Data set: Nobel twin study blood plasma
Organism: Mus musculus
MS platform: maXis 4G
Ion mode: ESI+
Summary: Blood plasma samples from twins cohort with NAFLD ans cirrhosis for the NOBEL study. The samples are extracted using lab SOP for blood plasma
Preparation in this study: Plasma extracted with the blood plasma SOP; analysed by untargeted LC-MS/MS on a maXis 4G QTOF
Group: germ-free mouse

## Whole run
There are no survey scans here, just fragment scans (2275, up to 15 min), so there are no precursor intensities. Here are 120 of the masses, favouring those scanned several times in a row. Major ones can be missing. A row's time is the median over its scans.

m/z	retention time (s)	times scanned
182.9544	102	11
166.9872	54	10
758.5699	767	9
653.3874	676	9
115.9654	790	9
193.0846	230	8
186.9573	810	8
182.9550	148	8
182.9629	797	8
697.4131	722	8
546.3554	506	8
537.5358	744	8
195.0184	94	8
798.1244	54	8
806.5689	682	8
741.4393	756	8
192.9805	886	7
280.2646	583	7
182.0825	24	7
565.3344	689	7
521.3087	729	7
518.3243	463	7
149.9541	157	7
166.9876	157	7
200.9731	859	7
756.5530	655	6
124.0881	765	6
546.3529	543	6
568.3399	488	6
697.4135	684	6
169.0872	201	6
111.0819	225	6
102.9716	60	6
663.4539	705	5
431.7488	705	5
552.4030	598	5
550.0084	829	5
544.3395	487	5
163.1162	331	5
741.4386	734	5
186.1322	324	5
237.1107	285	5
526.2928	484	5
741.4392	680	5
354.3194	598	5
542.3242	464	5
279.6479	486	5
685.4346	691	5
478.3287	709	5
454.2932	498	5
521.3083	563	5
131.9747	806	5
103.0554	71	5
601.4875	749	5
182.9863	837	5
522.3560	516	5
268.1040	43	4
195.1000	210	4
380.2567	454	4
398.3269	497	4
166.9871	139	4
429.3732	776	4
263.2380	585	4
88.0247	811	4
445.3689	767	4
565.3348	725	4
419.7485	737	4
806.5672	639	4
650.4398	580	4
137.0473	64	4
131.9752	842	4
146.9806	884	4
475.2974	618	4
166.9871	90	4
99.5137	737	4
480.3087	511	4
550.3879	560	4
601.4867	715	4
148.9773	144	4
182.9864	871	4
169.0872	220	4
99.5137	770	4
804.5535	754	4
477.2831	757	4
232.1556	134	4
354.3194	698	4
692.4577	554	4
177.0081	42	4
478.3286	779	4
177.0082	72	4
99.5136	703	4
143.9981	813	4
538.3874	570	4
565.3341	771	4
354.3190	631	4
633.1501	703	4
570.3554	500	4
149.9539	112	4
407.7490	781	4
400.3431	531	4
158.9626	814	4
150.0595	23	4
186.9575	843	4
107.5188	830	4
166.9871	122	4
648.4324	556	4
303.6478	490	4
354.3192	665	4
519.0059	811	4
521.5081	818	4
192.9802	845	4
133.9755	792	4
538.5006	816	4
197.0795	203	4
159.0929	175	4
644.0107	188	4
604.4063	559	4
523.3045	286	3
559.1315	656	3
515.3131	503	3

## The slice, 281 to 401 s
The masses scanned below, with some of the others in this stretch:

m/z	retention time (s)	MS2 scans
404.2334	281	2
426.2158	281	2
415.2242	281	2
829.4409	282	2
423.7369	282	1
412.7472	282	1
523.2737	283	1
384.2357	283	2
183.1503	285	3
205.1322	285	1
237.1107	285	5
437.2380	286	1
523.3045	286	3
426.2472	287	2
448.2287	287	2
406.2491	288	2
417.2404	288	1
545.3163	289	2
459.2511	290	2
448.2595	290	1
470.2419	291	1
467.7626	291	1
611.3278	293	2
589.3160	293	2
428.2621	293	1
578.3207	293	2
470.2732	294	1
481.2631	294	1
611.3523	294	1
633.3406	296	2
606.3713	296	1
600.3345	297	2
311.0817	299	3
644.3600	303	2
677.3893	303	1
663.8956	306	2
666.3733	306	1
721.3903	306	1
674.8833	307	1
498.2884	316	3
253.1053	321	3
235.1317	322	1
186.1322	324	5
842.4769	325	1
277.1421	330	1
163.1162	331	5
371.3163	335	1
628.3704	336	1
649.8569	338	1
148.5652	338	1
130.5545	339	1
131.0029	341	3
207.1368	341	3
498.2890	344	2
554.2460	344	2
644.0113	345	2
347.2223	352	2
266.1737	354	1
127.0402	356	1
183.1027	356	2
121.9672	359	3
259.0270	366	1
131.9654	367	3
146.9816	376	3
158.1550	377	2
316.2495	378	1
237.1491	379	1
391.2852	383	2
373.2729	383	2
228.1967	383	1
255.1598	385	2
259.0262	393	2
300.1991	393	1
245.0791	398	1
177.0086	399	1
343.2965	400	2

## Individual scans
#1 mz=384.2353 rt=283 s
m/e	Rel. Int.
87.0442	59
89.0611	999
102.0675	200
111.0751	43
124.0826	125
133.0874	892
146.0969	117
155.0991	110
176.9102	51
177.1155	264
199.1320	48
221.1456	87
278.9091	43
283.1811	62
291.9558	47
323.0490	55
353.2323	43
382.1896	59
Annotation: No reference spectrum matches. No confident formula.

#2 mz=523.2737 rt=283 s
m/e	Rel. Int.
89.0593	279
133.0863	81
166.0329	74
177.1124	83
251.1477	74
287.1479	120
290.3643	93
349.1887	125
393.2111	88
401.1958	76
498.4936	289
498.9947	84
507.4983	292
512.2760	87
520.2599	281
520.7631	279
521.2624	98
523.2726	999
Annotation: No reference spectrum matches. No confident formula.

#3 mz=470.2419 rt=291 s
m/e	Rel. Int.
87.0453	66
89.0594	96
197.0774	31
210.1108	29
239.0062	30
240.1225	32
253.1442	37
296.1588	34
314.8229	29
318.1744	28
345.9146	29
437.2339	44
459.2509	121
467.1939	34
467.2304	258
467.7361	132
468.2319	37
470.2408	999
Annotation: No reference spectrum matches. No confident formula.

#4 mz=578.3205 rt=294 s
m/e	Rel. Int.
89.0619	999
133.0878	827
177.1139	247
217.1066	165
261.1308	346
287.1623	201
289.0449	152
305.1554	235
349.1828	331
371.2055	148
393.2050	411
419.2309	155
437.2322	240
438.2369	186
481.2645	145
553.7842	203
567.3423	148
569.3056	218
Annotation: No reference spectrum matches. No confident formula.

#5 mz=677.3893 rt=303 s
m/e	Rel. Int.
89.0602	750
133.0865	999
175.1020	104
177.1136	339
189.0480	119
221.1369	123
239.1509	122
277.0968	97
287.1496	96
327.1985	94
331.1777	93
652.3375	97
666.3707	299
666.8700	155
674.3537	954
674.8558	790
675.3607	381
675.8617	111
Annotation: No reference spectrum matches. No confident formula.

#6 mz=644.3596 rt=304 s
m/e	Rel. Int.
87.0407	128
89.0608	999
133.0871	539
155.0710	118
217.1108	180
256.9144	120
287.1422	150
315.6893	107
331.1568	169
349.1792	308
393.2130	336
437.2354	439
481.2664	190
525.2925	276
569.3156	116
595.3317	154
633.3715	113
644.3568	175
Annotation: Best ion formula, uncertain: C28H50N7O10+. The call may need more than this one scan. Estimated probability 0.53.
Fragment ions: 644.3568 C28H50N7O10+ precursor; 595.3317 C27H45N7O8+•; 569.3156 C27H45N4O9+ loss of CH5N3O; 525.2925 C25H41N4O8+; 481.2664 C23H37N4O7+; 437.2354 C16H33N6O8+; 349.1792 C23H25O3+; 287.1422 C21H19O+; 217.1108 C13H15NO2+•; 155.0710 C8H11O3+

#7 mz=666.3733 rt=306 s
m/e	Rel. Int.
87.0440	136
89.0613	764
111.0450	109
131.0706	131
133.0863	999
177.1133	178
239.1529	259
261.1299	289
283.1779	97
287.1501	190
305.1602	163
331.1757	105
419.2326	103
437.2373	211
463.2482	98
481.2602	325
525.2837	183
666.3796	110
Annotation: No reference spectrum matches. No confident formula.

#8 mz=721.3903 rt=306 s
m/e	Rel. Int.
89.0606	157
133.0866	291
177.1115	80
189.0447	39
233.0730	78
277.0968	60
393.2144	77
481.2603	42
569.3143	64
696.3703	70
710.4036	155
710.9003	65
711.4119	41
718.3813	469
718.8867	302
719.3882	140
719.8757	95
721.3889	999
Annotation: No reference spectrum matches. No confident formula.

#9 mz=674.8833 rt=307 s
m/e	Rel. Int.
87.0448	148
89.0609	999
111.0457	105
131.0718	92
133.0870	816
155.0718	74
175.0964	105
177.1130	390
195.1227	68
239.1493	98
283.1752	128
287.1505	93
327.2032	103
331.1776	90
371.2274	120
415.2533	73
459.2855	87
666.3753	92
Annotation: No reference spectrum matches. No confident formula.

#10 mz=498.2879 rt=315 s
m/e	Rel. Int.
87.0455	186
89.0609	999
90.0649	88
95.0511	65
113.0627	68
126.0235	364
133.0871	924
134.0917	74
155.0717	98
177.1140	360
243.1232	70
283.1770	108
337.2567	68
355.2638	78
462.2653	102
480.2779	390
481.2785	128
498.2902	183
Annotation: Composition C26H44NO6S+; not identified further. This scan alone may not settle the call.

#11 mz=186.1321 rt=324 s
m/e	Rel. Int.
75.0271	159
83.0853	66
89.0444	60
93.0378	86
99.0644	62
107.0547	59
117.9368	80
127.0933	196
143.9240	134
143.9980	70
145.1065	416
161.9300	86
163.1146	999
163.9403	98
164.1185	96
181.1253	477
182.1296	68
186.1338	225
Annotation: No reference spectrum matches. No confident formula.

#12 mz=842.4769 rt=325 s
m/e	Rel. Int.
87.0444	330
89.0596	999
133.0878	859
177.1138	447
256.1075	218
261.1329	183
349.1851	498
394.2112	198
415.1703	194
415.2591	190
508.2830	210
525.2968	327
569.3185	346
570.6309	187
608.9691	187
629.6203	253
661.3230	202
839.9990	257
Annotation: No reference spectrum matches. No confident formula.

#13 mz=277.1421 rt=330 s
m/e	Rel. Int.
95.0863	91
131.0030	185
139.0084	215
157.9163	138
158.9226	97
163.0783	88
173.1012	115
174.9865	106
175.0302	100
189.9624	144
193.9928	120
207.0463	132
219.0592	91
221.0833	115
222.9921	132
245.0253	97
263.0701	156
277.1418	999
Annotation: Best ion formula, uncertain: C14H22NaO4+. This ion alone may not settle the call. Some main peaks are unassigned, so the spectrum may be mixed.

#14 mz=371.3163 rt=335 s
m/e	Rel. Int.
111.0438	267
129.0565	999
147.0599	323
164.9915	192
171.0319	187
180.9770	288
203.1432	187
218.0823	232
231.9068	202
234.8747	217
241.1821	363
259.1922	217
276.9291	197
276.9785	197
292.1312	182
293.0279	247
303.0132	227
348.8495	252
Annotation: Composition C22H43O4+; not identified further. This scan alone may not settle the call. Some main peaks are unassigned, so the spectrum may be mixed.

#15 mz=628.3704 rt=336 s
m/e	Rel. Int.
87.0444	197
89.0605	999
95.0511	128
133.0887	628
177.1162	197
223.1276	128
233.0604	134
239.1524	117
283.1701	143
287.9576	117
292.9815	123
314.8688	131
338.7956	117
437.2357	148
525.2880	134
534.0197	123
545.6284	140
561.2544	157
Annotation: Best ion formula, uncertain: C32H54NO11+.

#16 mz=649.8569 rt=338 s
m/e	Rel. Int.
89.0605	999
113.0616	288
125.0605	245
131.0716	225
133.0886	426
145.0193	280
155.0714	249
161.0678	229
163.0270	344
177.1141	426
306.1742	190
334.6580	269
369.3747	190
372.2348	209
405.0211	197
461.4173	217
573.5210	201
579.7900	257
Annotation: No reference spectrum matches. No confident formula.

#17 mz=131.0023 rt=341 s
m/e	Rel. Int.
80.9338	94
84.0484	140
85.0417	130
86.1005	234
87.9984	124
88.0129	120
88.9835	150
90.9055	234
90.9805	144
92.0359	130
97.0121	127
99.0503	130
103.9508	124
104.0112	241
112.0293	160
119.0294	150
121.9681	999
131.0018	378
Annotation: Likely inorganic or metal-containing ion. This scan alone may not settle the call. Estimated probability 0.76.

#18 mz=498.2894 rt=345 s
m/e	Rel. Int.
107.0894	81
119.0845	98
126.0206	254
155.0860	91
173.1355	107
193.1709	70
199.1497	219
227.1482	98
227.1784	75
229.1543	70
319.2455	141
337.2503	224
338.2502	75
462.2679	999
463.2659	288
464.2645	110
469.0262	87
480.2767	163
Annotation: Composition C26H44NO6S+; not identified further. Estimated probability 1.00. Likely class: Steroids and steroid derivatives.
Fragment ions: 480.2767 C26H42NO5S+ loss of H2O; 462.2679 C26H40NO4S+ loss of 2 H2O; 338.2502 C20H36NOS+; 319.2455 C21H35S+; 227.1784 C17H23+; 173.1355 C10H21S+; 155.0860 C12H11+; 119.0845 C9H11+

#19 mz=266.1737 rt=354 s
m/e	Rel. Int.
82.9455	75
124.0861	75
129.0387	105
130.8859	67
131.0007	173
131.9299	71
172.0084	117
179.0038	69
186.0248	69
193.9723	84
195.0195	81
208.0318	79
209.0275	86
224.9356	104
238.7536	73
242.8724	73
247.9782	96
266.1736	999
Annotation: Best ion formula, uncertain: C13H25NNaO3+. This ion alone may not settle the call.

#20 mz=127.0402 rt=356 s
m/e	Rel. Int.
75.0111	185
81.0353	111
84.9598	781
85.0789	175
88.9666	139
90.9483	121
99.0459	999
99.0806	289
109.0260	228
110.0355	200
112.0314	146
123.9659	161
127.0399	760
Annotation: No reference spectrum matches. No confident formula. Neutral losses: CO to 99.0459, CH2O2 to 81.0353.

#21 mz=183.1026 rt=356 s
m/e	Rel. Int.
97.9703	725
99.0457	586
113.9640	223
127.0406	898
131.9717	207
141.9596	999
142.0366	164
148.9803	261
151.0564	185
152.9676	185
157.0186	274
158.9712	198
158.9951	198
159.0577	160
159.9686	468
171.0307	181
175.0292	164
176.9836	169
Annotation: Composition C10H15O3+; not identified further. This scan alone may not settle the call. Some main peaks are unassigned, so the spectrum may be mixed.

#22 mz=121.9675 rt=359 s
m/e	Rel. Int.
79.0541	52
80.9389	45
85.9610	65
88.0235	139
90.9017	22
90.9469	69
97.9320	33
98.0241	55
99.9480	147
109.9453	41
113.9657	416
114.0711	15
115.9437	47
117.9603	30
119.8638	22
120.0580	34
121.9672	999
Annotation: Likely inorganic or metal-containing ion. Estimated probability 0.80.

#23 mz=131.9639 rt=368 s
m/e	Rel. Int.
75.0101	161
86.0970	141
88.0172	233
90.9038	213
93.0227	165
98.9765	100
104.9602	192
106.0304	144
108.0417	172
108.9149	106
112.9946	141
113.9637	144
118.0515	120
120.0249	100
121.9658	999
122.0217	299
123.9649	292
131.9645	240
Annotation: Likely inorganic or metal-containing ion. This scan alone may not settle the call. Estimated probability 0.78.

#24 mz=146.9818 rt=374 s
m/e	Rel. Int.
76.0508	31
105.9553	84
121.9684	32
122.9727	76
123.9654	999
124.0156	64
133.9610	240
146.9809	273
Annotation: Likely inorganic or metal-containing ion. Estimated probability 0.80.

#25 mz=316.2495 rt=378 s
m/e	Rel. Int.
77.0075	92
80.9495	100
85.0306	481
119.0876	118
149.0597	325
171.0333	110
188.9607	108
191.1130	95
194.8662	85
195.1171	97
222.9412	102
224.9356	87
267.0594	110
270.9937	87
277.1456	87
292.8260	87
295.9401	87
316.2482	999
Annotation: Composition C17H34NO4+; not identified further. This scan alone may not settle the call.

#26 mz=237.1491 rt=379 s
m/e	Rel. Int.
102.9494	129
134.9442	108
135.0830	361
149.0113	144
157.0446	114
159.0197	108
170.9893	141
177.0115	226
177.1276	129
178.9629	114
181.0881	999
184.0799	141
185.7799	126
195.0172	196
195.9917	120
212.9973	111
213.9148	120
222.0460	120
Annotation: Composition C14H21O3+; not identified further. This scan alone may not settle the call. Some main peaks are unassigned, so the spectrum may be mixed.

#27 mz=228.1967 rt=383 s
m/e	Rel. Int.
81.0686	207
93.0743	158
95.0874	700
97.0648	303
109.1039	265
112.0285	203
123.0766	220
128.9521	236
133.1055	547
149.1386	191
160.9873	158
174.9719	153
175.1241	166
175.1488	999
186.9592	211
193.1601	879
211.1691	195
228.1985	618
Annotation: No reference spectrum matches. No confident formula. Neutral losses: NH3 to 211.1691, H2O + NH3 to 193.1601.

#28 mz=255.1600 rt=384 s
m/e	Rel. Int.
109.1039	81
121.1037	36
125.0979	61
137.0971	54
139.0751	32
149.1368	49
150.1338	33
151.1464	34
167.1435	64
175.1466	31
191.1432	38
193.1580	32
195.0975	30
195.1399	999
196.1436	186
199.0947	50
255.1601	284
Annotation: Composition C14H23O4+; not identified further. This scan alone may not settle the call.

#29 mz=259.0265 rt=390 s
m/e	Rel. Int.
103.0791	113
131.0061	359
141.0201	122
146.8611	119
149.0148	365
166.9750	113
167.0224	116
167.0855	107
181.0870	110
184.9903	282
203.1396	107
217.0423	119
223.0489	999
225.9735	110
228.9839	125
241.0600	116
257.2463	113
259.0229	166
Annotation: Best ion formula, uncertain: C13H8ClN2O2+. Estimated probability 0.57.
Fragment ions: 223.0489 C13H7N2O2+ loss of HCl; 149.0148 C9H6Cl+

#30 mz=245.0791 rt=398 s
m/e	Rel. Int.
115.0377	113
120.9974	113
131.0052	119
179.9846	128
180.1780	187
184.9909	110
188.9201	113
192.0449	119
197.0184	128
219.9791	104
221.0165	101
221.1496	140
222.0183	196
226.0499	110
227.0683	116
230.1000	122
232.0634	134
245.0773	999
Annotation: Best ion formula, uncertain: C12H14NaO4+. This ion alone may not settle the call. Some main peaks are unassigned, so the spectrum may be mixed.

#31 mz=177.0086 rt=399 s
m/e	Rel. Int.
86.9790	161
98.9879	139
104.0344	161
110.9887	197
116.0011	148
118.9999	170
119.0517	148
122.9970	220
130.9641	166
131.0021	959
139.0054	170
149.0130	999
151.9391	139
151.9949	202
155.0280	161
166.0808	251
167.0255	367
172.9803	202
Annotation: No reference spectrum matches. No confident formula. Neutral losses: CO to 149.0130, CH2O2 to 131.0021.

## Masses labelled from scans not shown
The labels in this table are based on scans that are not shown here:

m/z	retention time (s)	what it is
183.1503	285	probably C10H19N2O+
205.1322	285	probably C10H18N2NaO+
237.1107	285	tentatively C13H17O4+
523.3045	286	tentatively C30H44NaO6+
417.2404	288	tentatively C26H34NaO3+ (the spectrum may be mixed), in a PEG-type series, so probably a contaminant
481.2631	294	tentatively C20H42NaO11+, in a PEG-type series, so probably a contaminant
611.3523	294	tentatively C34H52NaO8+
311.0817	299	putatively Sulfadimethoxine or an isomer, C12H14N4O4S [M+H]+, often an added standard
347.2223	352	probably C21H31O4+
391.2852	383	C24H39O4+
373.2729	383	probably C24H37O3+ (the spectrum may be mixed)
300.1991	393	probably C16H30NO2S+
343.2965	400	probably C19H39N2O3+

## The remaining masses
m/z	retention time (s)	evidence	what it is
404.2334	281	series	probably an ethoxylated polymer, one of a series with steps of C2H4O
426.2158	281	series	probably an ethoxylated polymer, one of a series with steps of C2H4O
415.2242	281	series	probably an ethoxylated polymer, one of a series with steps of C2H4O
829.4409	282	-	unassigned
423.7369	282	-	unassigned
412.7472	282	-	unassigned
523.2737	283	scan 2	unassigned
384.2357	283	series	probably an ethoxylated polymer, one of a series with steps of C2H4O
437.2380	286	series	probably an ethoxylated polymer, one of a series with steps of C2H4O
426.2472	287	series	probably an ethoxylated polymer, one of a series with steps of C2H4O
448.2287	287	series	probably an ethoxylated polymer, one of a series with steps of C2H4O
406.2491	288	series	probably an ethoxylated polymer, one of a series with steps of C2H4O
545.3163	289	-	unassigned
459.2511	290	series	probably an ethoxylated polymer, one of a series with steps of C2H4O
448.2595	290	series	probably an ethoxylated polymer, one of a series with steps of C2H4O
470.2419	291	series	probably an ethoxylated polymer, one of a series with steps of C2H4O
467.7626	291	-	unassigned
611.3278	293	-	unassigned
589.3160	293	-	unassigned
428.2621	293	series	probably an ethoxylated polymer, one of a series with steps of C2H4O
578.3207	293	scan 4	unassigned
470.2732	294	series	probably an ethoxylated polymer, one of a series with steps of C2H4O
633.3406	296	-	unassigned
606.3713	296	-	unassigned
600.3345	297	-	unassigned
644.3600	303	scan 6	tentatively C28H50N7O10+
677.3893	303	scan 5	unassigned
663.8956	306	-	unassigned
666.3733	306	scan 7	unassigned
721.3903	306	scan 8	unassigned
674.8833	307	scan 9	unassigned
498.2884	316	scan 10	probably C26H44NO6S+
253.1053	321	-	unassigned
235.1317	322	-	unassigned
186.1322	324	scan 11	unassigned
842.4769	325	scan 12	unassigned
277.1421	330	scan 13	tentatively C14H22NaO4+ (the spectrum may be mixed)
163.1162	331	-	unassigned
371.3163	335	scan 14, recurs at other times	probably C22H43O4+ (the spectrum may be mixed) (perhaps background, or a peak's tail)
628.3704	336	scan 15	tentatively C32H54NO11+
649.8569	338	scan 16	unassigned
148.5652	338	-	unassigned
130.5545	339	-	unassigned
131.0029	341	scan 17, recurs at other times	probably an inorganic or metal-containing ion (perhaps background, or a peak's tail)
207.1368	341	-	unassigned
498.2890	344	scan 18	C26H44NO6S+
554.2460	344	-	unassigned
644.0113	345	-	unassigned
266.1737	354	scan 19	tentatively C13H25NNaO3+
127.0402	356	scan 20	unassigned
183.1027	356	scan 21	probably C10H15O3+ (the spectrum may be mixed)
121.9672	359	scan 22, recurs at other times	probably an inorganic or metal-containing ion (perhaps background, or a peak's tail)
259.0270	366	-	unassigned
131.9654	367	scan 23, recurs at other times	probably an inorganic or metal-containing ion (perhaps background, or a peak's tail)
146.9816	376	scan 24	probably an inorganic or metal-containing ion
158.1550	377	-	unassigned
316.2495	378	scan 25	probably C17H34NO4+
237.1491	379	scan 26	probably C14H21O3+ (the spectrum may be mixed)
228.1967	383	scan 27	unassigned
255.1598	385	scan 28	probably C14H23O4+
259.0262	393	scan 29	tentatively C13H8ClN2O2+
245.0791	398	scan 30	tentatively C12H14NaO4+ (the spectrum may be mixed)
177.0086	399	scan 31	unassigned